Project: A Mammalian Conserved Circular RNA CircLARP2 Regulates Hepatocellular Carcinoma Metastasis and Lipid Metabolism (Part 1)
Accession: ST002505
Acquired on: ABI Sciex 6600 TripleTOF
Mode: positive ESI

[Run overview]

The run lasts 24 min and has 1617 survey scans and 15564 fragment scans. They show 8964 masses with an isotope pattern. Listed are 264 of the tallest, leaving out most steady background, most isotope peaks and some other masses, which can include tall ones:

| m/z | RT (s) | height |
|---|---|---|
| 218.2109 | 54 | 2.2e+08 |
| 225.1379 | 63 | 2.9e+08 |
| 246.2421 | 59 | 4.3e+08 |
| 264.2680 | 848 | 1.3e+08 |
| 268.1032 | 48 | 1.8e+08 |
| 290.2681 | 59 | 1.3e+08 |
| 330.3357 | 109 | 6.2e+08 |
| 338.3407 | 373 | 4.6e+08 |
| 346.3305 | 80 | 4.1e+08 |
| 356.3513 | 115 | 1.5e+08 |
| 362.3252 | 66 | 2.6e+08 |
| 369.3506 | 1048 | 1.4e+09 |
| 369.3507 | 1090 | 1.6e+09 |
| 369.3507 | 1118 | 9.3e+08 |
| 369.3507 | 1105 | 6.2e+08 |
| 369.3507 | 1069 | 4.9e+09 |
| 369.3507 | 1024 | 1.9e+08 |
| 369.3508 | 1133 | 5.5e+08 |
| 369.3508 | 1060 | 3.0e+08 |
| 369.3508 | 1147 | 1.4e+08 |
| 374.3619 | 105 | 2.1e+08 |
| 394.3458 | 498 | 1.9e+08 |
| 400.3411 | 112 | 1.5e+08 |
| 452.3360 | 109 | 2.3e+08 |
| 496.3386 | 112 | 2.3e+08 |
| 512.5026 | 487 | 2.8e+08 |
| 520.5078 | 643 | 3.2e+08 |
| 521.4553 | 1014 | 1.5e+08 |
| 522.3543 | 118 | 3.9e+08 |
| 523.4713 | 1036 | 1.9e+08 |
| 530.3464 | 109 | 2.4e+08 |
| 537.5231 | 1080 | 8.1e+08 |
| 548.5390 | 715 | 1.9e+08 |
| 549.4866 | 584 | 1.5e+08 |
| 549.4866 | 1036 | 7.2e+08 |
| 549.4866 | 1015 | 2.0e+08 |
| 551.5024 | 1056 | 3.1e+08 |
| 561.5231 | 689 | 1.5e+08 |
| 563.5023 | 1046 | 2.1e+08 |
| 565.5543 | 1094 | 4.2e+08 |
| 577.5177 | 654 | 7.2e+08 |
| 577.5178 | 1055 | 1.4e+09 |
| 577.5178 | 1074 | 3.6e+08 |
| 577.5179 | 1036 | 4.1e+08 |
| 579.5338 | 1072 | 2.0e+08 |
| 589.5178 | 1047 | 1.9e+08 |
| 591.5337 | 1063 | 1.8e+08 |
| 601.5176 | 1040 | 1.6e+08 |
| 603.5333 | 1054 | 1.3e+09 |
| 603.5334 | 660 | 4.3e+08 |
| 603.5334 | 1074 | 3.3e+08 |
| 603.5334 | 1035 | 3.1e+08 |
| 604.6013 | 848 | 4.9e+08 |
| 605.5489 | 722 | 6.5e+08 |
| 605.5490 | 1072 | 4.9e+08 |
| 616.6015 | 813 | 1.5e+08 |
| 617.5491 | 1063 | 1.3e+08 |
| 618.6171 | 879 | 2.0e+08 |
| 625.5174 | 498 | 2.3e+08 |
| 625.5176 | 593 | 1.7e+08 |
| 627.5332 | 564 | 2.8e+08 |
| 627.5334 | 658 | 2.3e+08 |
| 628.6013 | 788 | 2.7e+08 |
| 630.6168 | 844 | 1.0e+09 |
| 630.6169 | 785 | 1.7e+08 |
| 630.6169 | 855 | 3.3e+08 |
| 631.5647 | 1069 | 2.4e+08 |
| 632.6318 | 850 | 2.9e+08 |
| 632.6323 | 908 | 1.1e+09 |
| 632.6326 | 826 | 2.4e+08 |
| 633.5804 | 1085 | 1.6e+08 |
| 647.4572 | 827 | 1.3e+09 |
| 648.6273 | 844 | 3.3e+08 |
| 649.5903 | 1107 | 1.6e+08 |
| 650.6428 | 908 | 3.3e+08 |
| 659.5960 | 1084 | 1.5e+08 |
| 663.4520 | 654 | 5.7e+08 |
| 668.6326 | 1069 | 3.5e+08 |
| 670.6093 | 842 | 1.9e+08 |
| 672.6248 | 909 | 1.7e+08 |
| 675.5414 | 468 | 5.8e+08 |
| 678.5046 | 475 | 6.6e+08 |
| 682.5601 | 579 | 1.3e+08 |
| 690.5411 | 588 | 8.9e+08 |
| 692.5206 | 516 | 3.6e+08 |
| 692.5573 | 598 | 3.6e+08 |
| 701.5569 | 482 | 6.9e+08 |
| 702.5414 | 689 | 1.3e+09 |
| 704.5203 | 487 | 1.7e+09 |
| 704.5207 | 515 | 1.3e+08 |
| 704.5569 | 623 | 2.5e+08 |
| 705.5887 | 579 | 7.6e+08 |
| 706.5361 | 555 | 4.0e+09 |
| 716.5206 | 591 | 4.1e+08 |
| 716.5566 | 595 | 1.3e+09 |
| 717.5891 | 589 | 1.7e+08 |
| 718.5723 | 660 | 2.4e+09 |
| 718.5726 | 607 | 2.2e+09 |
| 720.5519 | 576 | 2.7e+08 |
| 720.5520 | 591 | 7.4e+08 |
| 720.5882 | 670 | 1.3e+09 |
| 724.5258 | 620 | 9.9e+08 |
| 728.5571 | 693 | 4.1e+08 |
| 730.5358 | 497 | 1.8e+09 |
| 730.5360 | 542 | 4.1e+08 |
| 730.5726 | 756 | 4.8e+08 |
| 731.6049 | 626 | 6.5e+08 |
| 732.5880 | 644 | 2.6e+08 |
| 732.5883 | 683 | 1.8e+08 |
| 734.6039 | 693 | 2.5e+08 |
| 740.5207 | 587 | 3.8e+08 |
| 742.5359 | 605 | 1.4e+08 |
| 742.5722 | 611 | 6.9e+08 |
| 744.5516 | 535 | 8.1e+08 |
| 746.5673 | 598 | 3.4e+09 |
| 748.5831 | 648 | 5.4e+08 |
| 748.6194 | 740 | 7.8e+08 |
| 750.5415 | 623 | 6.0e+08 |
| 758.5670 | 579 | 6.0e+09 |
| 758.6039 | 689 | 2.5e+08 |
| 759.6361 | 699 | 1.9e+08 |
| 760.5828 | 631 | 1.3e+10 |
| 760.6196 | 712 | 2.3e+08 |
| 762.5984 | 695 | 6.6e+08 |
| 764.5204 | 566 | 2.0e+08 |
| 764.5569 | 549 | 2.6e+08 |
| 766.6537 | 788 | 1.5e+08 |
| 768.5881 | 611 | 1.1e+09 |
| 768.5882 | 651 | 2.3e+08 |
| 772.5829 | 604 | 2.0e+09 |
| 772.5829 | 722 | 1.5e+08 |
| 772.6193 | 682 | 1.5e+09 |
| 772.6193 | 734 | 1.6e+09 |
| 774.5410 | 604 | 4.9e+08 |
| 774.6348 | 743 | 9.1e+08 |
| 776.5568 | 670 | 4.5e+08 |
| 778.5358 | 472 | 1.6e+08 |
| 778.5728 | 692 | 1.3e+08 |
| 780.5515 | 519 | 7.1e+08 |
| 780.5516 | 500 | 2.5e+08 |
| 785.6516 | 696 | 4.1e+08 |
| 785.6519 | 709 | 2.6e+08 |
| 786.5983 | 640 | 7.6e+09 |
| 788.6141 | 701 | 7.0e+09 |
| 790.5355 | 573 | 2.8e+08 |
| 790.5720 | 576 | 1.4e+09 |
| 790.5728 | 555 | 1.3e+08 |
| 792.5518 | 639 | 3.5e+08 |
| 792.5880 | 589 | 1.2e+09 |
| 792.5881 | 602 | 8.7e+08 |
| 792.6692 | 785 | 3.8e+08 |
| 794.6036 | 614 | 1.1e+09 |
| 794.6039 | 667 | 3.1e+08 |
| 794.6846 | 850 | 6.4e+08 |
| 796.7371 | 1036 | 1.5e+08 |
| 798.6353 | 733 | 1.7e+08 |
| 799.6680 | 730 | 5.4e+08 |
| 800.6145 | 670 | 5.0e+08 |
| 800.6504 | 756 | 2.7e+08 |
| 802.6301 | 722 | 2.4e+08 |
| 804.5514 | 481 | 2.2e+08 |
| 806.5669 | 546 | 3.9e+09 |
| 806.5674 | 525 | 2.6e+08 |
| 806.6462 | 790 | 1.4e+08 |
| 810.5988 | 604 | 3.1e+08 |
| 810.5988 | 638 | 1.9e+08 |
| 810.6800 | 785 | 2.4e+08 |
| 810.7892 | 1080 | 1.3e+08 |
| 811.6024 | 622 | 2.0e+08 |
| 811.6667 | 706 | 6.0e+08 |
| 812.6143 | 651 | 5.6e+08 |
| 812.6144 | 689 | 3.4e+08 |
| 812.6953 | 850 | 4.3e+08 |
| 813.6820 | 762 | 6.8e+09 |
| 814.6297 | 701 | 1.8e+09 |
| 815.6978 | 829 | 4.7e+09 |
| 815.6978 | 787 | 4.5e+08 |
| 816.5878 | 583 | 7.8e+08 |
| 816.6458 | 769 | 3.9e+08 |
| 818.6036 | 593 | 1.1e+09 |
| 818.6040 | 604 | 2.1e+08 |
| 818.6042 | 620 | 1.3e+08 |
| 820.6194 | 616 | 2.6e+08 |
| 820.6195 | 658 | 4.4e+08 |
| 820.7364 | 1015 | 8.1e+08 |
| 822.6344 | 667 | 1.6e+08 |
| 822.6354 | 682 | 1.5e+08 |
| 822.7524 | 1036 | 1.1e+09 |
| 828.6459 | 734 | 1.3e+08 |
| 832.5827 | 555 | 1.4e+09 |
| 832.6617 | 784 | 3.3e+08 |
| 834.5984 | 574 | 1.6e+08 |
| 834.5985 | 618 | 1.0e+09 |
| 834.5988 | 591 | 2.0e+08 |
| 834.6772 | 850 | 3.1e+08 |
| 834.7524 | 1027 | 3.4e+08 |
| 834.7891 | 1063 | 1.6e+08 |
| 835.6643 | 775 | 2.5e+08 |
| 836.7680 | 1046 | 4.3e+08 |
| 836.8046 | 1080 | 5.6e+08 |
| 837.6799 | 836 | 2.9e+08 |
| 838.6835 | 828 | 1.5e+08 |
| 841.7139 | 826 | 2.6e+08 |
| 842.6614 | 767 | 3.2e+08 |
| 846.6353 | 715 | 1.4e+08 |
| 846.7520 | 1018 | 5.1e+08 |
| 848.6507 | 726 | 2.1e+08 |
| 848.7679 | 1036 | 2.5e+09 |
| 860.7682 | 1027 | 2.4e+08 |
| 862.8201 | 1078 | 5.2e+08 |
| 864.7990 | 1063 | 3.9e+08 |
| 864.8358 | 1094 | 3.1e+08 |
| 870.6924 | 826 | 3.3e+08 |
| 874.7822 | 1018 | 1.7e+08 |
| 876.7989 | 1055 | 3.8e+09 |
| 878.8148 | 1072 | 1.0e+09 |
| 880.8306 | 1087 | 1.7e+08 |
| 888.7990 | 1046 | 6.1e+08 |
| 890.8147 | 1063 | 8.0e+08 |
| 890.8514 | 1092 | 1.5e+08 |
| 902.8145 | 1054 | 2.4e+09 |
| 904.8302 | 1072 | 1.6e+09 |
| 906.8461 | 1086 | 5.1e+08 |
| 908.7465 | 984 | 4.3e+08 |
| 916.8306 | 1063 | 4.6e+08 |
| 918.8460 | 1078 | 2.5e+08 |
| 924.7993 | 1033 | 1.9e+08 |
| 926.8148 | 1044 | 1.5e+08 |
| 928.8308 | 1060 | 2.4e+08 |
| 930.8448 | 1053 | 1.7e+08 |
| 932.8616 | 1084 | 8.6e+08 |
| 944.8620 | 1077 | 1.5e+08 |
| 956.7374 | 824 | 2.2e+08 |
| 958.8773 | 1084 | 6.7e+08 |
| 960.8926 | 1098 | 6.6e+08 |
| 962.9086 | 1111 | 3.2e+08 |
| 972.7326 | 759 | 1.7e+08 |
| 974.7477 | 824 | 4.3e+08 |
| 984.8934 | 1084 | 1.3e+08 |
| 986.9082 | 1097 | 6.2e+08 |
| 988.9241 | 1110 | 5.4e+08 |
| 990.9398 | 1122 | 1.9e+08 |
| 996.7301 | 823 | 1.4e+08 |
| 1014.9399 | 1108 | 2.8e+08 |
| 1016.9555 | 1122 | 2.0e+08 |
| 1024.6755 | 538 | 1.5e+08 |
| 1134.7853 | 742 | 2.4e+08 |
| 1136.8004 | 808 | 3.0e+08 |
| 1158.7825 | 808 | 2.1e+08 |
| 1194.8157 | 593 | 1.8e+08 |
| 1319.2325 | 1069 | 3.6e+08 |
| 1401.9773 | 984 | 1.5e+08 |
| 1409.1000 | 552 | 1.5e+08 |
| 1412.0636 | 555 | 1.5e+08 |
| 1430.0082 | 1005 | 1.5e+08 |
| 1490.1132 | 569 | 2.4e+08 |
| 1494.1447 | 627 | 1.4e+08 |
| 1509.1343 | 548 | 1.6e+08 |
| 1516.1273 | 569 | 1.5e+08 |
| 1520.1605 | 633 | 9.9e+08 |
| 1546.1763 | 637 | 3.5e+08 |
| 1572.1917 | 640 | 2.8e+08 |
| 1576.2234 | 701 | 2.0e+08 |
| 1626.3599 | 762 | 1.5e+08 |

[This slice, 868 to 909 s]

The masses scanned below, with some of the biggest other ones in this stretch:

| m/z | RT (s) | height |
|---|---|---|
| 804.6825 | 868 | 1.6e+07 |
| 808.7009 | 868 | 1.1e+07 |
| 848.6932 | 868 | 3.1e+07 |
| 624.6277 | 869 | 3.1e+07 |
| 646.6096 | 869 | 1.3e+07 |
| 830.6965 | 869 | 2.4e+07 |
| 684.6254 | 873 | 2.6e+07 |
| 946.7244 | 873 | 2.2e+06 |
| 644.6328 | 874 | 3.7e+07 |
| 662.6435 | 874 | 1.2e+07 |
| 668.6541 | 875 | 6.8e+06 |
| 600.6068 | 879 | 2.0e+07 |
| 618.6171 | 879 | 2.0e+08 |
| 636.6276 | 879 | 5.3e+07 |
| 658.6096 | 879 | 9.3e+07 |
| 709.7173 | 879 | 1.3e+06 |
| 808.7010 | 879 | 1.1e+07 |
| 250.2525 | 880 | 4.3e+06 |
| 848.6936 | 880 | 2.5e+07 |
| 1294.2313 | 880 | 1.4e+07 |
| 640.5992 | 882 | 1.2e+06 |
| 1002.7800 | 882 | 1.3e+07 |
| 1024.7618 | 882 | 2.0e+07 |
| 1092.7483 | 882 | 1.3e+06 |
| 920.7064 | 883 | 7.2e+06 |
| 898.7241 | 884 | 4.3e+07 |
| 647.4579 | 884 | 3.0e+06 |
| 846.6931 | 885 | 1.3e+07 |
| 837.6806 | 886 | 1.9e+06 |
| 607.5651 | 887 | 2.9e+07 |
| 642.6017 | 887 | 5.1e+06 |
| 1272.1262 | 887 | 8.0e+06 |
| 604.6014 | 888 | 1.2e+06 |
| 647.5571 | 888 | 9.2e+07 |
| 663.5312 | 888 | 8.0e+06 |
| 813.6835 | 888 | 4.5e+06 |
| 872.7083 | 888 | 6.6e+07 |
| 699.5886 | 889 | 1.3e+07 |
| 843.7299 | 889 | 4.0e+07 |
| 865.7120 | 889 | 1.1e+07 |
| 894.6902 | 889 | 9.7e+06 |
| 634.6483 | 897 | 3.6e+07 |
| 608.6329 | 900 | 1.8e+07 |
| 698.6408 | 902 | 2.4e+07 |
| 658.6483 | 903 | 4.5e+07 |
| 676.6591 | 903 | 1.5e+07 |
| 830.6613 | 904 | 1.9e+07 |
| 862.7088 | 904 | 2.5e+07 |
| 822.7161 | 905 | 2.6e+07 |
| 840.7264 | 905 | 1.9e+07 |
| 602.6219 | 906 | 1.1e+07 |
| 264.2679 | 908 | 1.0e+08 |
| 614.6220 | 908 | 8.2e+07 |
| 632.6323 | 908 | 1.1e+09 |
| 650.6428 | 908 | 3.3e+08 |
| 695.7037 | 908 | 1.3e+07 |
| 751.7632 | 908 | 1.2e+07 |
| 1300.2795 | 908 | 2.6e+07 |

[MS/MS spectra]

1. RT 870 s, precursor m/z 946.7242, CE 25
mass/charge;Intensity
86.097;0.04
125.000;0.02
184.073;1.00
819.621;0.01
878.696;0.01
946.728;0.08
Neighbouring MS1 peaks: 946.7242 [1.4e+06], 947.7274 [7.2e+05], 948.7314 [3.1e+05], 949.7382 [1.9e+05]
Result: Likely formula C56H100NO8P ([M+H]+, ion C56H101NO8P+). Estimated probability 0.85.
Annotated peaks: m/z 946.728 precursor; m/z 184.073 C5H15NO4P+; m/z 86.097 C5H12N+

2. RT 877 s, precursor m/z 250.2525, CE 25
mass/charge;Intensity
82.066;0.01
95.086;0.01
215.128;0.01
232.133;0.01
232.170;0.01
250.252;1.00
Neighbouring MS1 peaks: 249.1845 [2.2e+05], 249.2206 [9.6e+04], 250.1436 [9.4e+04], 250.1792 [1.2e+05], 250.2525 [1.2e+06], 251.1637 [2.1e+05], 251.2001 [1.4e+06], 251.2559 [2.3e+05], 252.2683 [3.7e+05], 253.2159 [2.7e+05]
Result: The ion is C17H32N+. A better scan would help confirm this. Estimated probability 0.91.
Annotated peaks: m/z 250.252 precursor; m/z 95.086 C7H11+ (C10H21N lost); m/z 82.066 C5H8N+ (C12H24 lost)

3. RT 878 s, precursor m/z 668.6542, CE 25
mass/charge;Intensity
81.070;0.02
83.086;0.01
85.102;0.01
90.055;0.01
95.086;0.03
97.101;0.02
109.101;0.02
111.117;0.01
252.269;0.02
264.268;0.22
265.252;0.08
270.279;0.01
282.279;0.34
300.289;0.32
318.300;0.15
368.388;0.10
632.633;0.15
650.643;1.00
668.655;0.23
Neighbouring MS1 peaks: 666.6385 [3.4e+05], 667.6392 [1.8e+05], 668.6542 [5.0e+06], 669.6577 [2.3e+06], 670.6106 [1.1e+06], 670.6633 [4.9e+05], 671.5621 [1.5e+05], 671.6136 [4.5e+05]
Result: Likely formula C42H85NO4 ([M+H]+, ion C42H86NO4+). Estimated probability 1.00. Class: Sphingolipids.
Annotated peaks: m/z 668.655 precursor; m/z 650.643 C42H84NO3+ (H2O lost); m/z 632.633 C42H82NO2+ (2 H2O lost); m/z 368.388 C24H50NO+; m/z 318.300 C18H40NO3+; m/z 300.289 C18H38NO2+; m/z 282.279 C18H36NO+; m/z 265.252 C18H33O+; m/z 264.268 C18H34N+

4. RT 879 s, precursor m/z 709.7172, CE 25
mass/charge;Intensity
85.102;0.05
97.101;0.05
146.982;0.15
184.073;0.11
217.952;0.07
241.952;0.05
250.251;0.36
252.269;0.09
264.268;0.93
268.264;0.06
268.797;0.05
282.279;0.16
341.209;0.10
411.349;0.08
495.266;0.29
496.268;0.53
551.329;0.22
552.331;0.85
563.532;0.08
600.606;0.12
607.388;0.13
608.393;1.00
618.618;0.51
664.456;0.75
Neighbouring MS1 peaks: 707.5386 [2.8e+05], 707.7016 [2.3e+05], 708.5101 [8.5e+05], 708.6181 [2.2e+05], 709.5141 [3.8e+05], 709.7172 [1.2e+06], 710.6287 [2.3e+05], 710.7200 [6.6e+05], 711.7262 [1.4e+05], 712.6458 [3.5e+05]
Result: Low-mass fragments fit 97.101 C7H13+, 85.102 C6H13+. Formula: undetermined. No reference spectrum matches.

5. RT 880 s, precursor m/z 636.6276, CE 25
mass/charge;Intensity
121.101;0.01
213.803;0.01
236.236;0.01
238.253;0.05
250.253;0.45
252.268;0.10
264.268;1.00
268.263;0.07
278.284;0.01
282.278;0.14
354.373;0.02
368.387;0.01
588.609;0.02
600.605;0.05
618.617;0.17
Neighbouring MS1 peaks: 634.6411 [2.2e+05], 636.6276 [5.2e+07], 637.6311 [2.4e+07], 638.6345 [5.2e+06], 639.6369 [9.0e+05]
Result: [M+H]+ of Cer 41:1;O2, C41H81NO3 (rule-based lipid annotation). Sum composition; the individual chains are not resolved.
Annotated peaks: m/z 268.263 C17H34NO+; m/z 264.268 C18H34N+; m/z 252.268 C17H34N+; m/z 250.253 C17H32N+; m/z 238.253 C16H32N+

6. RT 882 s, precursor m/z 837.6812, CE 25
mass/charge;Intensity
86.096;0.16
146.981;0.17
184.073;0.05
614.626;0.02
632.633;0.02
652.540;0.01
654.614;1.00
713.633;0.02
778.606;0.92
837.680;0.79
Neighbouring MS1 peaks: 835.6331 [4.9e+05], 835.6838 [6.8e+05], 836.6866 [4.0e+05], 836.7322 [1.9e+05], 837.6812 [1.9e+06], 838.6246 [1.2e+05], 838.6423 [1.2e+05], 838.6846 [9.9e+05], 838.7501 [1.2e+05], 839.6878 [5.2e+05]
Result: Likely the lipid SM 42:1;O2 (C47H95N2O6P, [M+Na]+). Estimated probability 0.84.
Annotated peaks: m/z 837.680 precursor; m/z 654.614 C42H81NNaO2+ (C5H14NO4P lost); m/z 146.981 C2H5NaO4P+; m/z 86.096 C5H12N+

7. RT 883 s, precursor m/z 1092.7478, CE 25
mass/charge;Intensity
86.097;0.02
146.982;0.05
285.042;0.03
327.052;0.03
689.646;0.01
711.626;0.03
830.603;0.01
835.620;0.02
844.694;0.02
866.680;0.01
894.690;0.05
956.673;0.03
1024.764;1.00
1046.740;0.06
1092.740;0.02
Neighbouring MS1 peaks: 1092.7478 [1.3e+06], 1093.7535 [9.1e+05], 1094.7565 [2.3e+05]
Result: Ion formula probably C53H98N13O11+. Estimated probability 0.72.

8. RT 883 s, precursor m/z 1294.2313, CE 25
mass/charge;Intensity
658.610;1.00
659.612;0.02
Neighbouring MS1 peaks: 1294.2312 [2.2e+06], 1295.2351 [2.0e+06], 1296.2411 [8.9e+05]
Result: Elutes with scan 5, and together they fit one molecule, C41H81NO3, as [M+H]+ there and [2M+Na]+ here. So this ion is probably C82H162N2NaO6+.

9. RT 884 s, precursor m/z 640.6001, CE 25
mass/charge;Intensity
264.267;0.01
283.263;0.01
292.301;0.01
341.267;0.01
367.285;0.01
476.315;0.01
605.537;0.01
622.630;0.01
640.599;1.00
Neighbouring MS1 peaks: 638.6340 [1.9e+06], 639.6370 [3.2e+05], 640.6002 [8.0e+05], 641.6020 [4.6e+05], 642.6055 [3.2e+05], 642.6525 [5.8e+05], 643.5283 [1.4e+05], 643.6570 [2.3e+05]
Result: The ion is C41H79NNaO2+. Another ion of the same compound would help confirm this.

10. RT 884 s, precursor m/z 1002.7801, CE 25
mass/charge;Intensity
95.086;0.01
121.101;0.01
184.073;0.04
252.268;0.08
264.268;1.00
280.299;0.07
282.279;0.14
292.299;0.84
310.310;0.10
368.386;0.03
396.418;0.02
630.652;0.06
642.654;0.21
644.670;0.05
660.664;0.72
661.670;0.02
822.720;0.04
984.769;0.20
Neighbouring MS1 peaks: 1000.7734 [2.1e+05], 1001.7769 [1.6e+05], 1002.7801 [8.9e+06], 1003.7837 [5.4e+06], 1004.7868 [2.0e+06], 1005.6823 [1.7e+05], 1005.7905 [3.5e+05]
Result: Tentatively the lipid Hex2Cer 44:1;O2 (C56H107NO13, [M+H]+). Estimated probability 0.61.
Annotated peaks: m/z 984.769 C56H106NO12+ (H2O lost); m/z 660.664 C44H86NO2+; m/z 644.670 C44H86NO+; m/z 642.654 C44H84NO+; m/z 310.310 C20H40NO+; m/z 292.299 C20H38N+; m/z 282.279 C18H36NO+; m/z 280.299 C19H38N+; m/z 264.268 C18H34N+; m/z 252.268 C17H34N+

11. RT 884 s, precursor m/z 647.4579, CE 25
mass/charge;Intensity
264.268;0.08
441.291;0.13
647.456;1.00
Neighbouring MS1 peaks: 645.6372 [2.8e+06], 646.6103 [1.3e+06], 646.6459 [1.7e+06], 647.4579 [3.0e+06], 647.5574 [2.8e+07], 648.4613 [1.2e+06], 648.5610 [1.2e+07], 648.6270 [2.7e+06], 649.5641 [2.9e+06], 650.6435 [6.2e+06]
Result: Likely formula C42H63O3P ([M+H]+, ion C42H64O3P+). Estimated probability 0.79. Class: Benzene and substituted derivatives. A better scan would help confirm this. The spectrum may be mixed.
Structure candidates for C42H63O3P [M+H]+, most likely first: 27% Irgafos 168, CC(C)(C)c1ccc(OP(Oc2ccc(C(C)(C)C)cc2C(C)(C)C)Oc2ccc(C(C)(C)C)cc2C(C)(C)C)c(C(C)(C)C)c1; 3% tris(3,5-ditert-butylphenyl) phosphite, CC(C)(C)c1cc(OP(Oc2cc(C(C)(C)C)cc(C(C)(C)C)c2)Oc2cc(C(C)(C)C)cc(C(C)(C)C)c2)cc(C(C)(C)C)c1; 70% other

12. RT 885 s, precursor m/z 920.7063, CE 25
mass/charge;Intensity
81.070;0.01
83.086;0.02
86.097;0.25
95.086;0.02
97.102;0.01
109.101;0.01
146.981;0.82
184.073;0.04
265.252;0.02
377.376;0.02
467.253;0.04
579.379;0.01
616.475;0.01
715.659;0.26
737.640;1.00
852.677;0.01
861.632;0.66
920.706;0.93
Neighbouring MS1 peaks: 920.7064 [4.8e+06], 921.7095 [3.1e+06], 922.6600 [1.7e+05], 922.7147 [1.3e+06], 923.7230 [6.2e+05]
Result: Ion formula probably C52H100NNaO8P+.

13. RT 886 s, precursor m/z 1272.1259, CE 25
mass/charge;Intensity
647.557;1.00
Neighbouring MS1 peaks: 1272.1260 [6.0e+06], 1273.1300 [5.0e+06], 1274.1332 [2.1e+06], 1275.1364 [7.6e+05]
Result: Ion formula probably C78H152NaO10+. Another ion of the same compound would help confirm this. Some main peaks are unassigned, so the spectrum may be mixed.

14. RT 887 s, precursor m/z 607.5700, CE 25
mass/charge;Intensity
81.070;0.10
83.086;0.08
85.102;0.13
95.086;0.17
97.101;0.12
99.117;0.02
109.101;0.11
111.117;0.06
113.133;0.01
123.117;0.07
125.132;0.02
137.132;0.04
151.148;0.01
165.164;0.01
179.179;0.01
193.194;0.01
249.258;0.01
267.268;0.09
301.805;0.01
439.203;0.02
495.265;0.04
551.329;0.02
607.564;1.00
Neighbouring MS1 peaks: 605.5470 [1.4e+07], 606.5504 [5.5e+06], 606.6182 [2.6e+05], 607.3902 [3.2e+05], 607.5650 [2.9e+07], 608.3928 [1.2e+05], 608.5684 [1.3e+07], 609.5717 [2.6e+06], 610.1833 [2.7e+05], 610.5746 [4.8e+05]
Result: Low-mass fragments fit 165.164 C12H21+, 137.132 C10H17+, 125.132 C9H17+, 123.117 C9H15+, 113.133 C8H17+, 111.117 C8H15+, 109.101 C8H13+, 99.117 C7H15+, 97.101 C7H13+, 95.086 C7H11+, 85.102 C6H13+, 83.086 C6H11+, 81.070 C6H9+. Formula: undetermined. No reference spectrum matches.

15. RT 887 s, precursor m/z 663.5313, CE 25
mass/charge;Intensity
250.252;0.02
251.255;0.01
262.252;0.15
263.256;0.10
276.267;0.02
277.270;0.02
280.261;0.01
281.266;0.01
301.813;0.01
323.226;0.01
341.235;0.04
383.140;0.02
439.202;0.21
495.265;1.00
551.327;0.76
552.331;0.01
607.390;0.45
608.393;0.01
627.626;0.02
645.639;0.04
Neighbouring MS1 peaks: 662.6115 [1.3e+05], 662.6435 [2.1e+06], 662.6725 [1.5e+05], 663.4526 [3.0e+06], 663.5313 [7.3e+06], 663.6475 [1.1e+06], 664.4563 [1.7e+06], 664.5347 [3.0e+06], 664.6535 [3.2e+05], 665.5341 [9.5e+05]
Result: The ion is C39H76KO5+. Another ion of the same compound would help confirm this. Some main peaks are unassigned, so the spectrum may be mixed.

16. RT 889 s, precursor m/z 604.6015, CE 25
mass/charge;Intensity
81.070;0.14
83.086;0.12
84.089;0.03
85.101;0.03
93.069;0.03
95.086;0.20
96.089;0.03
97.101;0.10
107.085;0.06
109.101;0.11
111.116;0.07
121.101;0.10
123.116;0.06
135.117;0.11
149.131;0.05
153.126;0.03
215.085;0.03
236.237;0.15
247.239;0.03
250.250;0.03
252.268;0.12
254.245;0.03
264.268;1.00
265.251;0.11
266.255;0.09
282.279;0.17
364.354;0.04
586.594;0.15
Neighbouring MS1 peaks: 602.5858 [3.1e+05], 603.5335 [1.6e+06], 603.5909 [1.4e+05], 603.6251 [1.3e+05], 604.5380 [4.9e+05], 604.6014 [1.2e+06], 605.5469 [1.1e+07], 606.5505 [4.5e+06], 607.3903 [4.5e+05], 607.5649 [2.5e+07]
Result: Lipid: Cer 18:1;O2/22:0 (C40H79NO3, [M+H-H2O]+).
Annotated peaks: m/z 586.594 C40H76NO+ (H2O lost); m/z 282.279 C18H36NO+; m/z 264.268 C18H34N+; m/z 252.268 C17H34N+; m/z 236.237 C16H30N+; m/z 135.117 C10H15+; m/z 121.101 C9H13+; m/z 111.116 C8H15+; m/z 109.101 C8H13+; m/z 107.085 C8H11+; m/z 97.101 C7H13+; m/z 95.086 C7H11+; m/z 83.086 C6H11+; m/z 81.070 C6H9+

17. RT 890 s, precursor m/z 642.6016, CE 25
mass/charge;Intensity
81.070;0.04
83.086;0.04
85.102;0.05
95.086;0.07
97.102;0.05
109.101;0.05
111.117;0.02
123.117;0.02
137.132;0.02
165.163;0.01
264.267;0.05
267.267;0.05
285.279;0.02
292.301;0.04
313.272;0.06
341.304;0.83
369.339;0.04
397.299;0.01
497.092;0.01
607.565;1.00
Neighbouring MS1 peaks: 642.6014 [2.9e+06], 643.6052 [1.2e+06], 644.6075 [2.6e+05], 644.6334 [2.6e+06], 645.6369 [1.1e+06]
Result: Comes out with scan 15, and the two masses fit one molecule, C39H76O5, as [M+K]+ there and [M+NH4]+ here. diacylglycerol; DG 18:0_18:0; C39H76O5; [M+NH4]+. Branching and the place of the chain on the backbone are not determined.
Annotated peaks: m/z 607.565 C39H75O4+ (H2O + NH3 lost); m/z 341.304 C21H41O3+; m/z 109.101 C8H13+; m/z 97.102 C7H13+; m/z 95.086 C7H11+; m/z 85.102 C6H13+

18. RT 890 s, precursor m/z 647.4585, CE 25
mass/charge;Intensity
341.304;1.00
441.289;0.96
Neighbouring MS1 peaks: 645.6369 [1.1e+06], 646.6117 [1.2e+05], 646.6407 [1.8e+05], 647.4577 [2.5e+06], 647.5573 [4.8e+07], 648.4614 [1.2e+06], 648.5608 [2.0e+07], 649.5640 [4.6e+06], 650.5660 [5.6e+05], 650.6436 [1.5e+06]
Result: The ion is C42H64O3P+. A better scan would help confirm this. The spectrum may be mixed.

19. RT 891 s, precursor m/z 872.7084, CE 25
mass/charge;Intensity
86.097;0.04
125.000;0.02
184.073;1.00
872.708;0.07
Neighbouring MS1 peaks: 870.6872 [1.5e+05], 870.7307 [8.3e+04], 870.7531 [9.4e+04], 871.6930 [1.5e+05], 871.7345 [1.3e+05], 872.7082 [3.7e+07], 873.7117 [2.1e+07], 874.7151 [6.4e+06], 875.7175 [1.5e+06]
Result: Likely formula C50H98NO8P ([M+H]+, ion C50H99NO8P+). Estimated probability 1.00. Class: Glycerophospholipids.
Annotated peaks: m/z 872.708 precursor; m/z 184.073 C5H15NO4P+

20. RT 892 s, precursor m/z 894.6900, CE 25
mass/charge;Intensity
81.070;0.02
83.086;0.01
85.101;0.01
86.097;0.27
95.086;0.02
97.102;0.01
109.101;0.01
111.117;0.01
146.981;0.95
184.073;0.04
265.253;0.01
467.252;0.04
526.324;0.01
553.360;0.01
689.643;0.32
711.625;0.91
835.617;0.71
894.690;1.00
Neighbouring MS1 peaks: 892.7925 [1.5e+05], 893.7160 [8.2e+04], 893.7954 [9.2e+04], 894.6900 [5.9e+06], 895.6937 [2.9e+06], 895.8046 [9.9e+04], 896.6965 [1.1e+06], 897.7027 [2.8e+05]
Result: Appears at about the same time as scan 19, and the two masses fit one molecule, C50H98NO8P, as [M+H]+ there and [M+Na]+ here. Lipid PC 42:1 (C50H98NO8P, [M+Na]+); chains and positions are not fixed. Another ion of the same compound would help confirm this. Estimated probability 0.93.
Annotated peaks: m/z 894.690 precursor; m/z 835.617 C47H89NaO8P+ (C3H9N lost); m/z 711.625 C45H84NaO4+ (C5H14NO4P lost); m/z 146.981 C2H5NaO4P+; m/z 86.097 C5H12N+

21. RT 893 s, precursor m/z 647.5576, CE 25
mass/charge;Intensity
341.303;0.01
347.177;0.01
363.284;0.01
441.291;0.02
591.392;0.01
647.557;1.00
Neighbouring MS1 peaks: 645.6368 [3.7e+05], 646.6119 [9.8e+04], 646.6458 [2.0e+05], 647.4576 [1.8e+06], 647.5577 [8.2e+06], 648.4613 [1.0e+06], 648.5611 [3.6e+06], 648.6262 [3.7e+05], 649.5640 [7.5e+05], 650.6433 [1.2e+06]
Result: Comes out with scan 17, and the two masses fit one molecule, C39H76O5, as [M+NH4]+ there and [M+Na]+ here. The ion is then C39H76NaO5+.

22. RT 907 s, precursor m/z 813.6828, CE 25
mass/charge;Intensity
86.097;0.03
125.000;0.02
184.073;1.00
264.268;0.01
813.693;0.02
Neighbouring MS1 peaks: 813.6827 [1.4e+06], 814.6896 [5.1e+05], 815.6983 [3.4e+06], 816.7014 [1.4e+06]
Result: Likely formula C47H93N2O6P ([M+H]+, ion C47H94N2O6P+). Estimated probability 0.99. Class: Sphingolipids.
Annotated peaks: m/z 813.693 precursor; m/z 184.073 C5H15NO4P+

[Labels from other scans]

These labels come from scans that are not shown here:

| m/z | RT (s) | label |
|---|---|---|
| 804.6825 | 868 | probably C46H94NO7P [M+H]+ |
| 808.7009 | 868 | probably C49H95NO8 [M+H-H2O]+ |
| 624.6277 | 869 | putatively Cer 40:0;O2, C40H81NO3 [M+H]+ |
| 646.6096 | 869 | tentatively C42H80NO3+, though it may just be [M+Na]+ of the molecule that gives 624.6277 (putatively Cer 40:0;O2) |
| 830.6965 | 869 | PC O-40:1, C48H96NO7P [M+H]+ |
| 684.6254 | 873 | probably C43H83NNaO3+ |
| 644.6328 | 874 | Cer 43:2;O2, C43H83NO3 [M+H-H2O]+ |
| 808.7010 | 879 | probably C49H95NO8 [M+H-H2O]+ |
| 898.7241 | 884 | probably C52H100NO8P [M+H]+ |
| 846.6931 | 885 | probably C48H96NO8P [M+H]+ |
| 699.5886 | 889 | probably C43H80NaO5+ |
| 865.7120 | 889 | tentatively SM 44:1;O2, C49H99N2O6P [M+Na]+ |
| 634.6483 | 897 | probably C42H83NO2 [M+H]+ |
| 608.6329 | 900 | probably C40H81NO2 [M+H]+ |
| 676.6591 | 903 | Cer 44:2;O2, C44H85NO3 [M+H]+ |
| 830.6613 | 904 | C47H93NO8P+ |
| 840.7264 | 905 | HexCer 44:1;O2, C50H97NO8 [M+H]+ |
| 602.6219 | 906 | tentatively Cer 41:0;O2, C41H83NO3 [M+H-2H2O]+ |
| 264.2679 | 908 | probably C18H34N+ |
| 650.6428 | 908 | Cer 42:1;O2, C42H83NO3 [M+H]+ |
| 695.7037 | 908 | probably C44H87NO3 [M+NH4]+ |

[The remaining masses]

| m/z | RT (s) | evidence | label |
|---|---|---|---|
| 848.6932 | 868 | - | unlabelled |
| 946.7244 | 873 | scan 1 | probably C56H100NO8P [M+H]+ |
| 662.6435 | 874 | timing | probably [M+H]+ of the molecule that gives 644.6328 (Cer 43:2;O2) |
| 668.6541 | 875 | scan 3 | probably C42H85NO4 [M+H]+ |
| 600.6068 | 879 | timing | probably [M+H-2H2O]+ of the molecule that gives 636.6276 (Cer 41:1;O2) |
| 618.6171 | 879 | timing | probably [M+H-H2O]+ of the molecule that gives 636.6276 (Cer 41:1;O2) |
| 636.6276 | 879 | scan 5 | Cer 41:1;O2, C41H81NO3 [M+H]+ |
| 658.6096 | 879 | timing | probably [M+Na]+ of the molecule that gives 636.6276 (Cer 41:1;O2) |
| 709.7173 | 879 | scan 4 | unlabelled |
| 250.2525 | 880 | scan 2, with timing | C17H32N+, probably an in-source fragment of the molecule that gives 636.6276 (Cer 41:1;O2) |
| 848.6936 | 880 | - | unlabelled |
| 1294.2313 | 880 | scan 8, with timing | probably [2M+Na]+ of the molecule that gives 636.6276 (Cer 41:1;O2) |
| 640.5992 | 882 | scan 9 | probably C41H79NNaO2+ |
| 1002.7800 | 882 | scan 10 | tentatively Hex2Cer 44:1;O2, C56H107NO13 [M+H]+ |
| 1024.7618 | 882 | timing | probably [M+Na]+ of the molecule that gives 1002.7800 (tentatively Hex2Cer 44:1;O2) |
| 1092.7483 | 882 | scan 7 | tentatively C53H98N13O11+ |
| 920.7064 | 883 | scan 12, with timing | probably [M+Na]+ of the molecule that gives 898.7241 (C52H100NO8P) |
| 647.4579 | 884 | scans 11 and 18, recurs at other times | probably C42H63O3P [M+H]+ (the spectrum may be mixed) (perhaps background, or a peak's tail) |
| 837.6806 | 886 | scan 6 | likely SM 42:1;O2, C47H95N2O6P [M+Na]+ |
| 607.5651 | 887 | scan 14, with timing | probably [M+H-H2O]+ of the molecule that gives 642.6017 (DG 18:0_18:0) |
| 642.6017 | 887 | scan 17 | DG 18:0_18:0, C39H76O5 [M+NH4]+ |
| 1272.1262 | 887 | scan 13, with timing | probably [2M+Na]+ of the molecule that gives 642.6017 (DG 18:0_18:0) |
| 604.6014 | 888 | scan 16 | Cer 18:1;O2/22:0, C40H79NO3 [M+H-H2O]+ |
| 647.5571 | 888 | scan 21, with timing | probably [M+Na]+ of the molecule that gives 642.6017 (DG 18:0_18:0) |
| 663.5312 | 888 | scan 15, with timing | probably [M+K]+ of the molecule that gives 642.6017 (DG 18:0_18:0) |
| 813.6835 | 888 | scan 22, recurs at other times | probably C47H93N2O6P [M+H]+ (perhaps background, or a peak's tail) |
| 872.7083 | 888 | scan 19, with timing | probably [M+H]+ of the molecule that gives 894.6902 (likely PC 42:1) |
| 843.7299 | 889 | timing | probably [M+H]+ of the molecule that gives 865.7120 (tentatively SM 44:1;O2) |
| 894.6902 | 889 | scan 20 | likely PC 42:1, C50H98NO8P [M+Na]+ |
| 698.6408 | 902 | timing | probably [M+Na]+ of the molecule that gives 676.6591 (Cer 44:2;O2) |
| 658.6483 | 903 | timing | probably [M+H-H2O]+ of the molecule that gives 676.6591 (Cer 44:2;O2) |
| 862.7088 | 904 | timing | probably [M+Na]+ of the molecule that gives 840.7264 (HexCer 44:1;O2) |
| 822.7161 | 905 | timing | probably [M+H-H2O]+ of the molecule that gives 840.7264 (HexCer 44:1;O2) |
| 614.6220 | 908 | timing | probably [M+H-2H2O]+ of the molecule that gives 650.6428 (Cer 42:1;O2) |
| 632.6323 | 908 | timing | probably [M+H-H2O]+ of the molecule that gives 650.6428 (Cer 42:1;O2) |
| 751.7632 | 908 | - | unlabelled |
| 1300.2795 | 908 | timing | probably [2M+H]+ of the molecule that gives 650.6428 (Cer 42:1;O2) |

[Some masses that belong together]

- At 874 s, 2 masses probably come from one molecule, Cer 43:2;O2 (C43H83NO3): 644.6328 [M+H-H2O]+ and 662.6435 [M+H]+.
- At 879 s, 6 masses probably come from one molecule, Cer 41:1;O2 (C41H81NO3): 636.6276 [M+H]+, 658.6096 [M+Na]+, 618.6171 [M+H-H2O]+, 600.6068 [M+H-2H2O]+, 1294.2313 [2M+Na]+ and 250.2525 fragment.
- At 882 s, 2 masses probably come from one molecule, tentatively Hex2Cer 44:1;O2 (C56H107NO13): 1002.7800 [M+H]+ and 1024.7618 [M+Na]+.
- At 884 s, 2 masses probably come from one molecule, C52H100NO8P: 898.7241 [M+H]+ and 920.7064 [M+Na]+.
- At 887 s, 5 masses probably come from one molecule, DG 18:0_18:0 (C39H76O5): 642.6017 [M+NH4]+, 647.5571 [M+Na]+, 663.5312 [M+K]+, 607.5651 [M+H-H2O]+ and 1272.1262 [2M+Na]+.
- At 889 s, 2 masses probably come from one molecule, likely PC 42:1 (C50H98NO8P): 894.6902 [M+Na]+ and 872.7083 [M+H]+.
- At 889 s, 2 masses probably come from one molecule, tentatively SM 44:1;O2 (C49H99N2O6P): 865.7120 [M+Na]+ and 843.7299 [M+H]+.
- At 903 s, 3 masses probably come from one molecule, Cer 44:2;O2 (C44H85NO3): 676.6591 [M+H]+, 698.6408 [M+Na]+ and 658.6483 [M+H-H2O]+.
- At 905 s, 3 masses probably come from one molecule, HexCer 44:1;O2 (C50H97NO8): 840.7264 [M+H]+, 862.7088 [M+Na]+ and 822.7161 [M+H-H2O]+.
- At 908 s, 4 masses probably come from one molecule, Cer 42:1;O2 (C42H83NO3): 650.6428 [M+H]+, 632.6323 [M+H-H2O]+, 614.6220 [M+H-2H2O]+ and 1300.2795 [2M+H]+.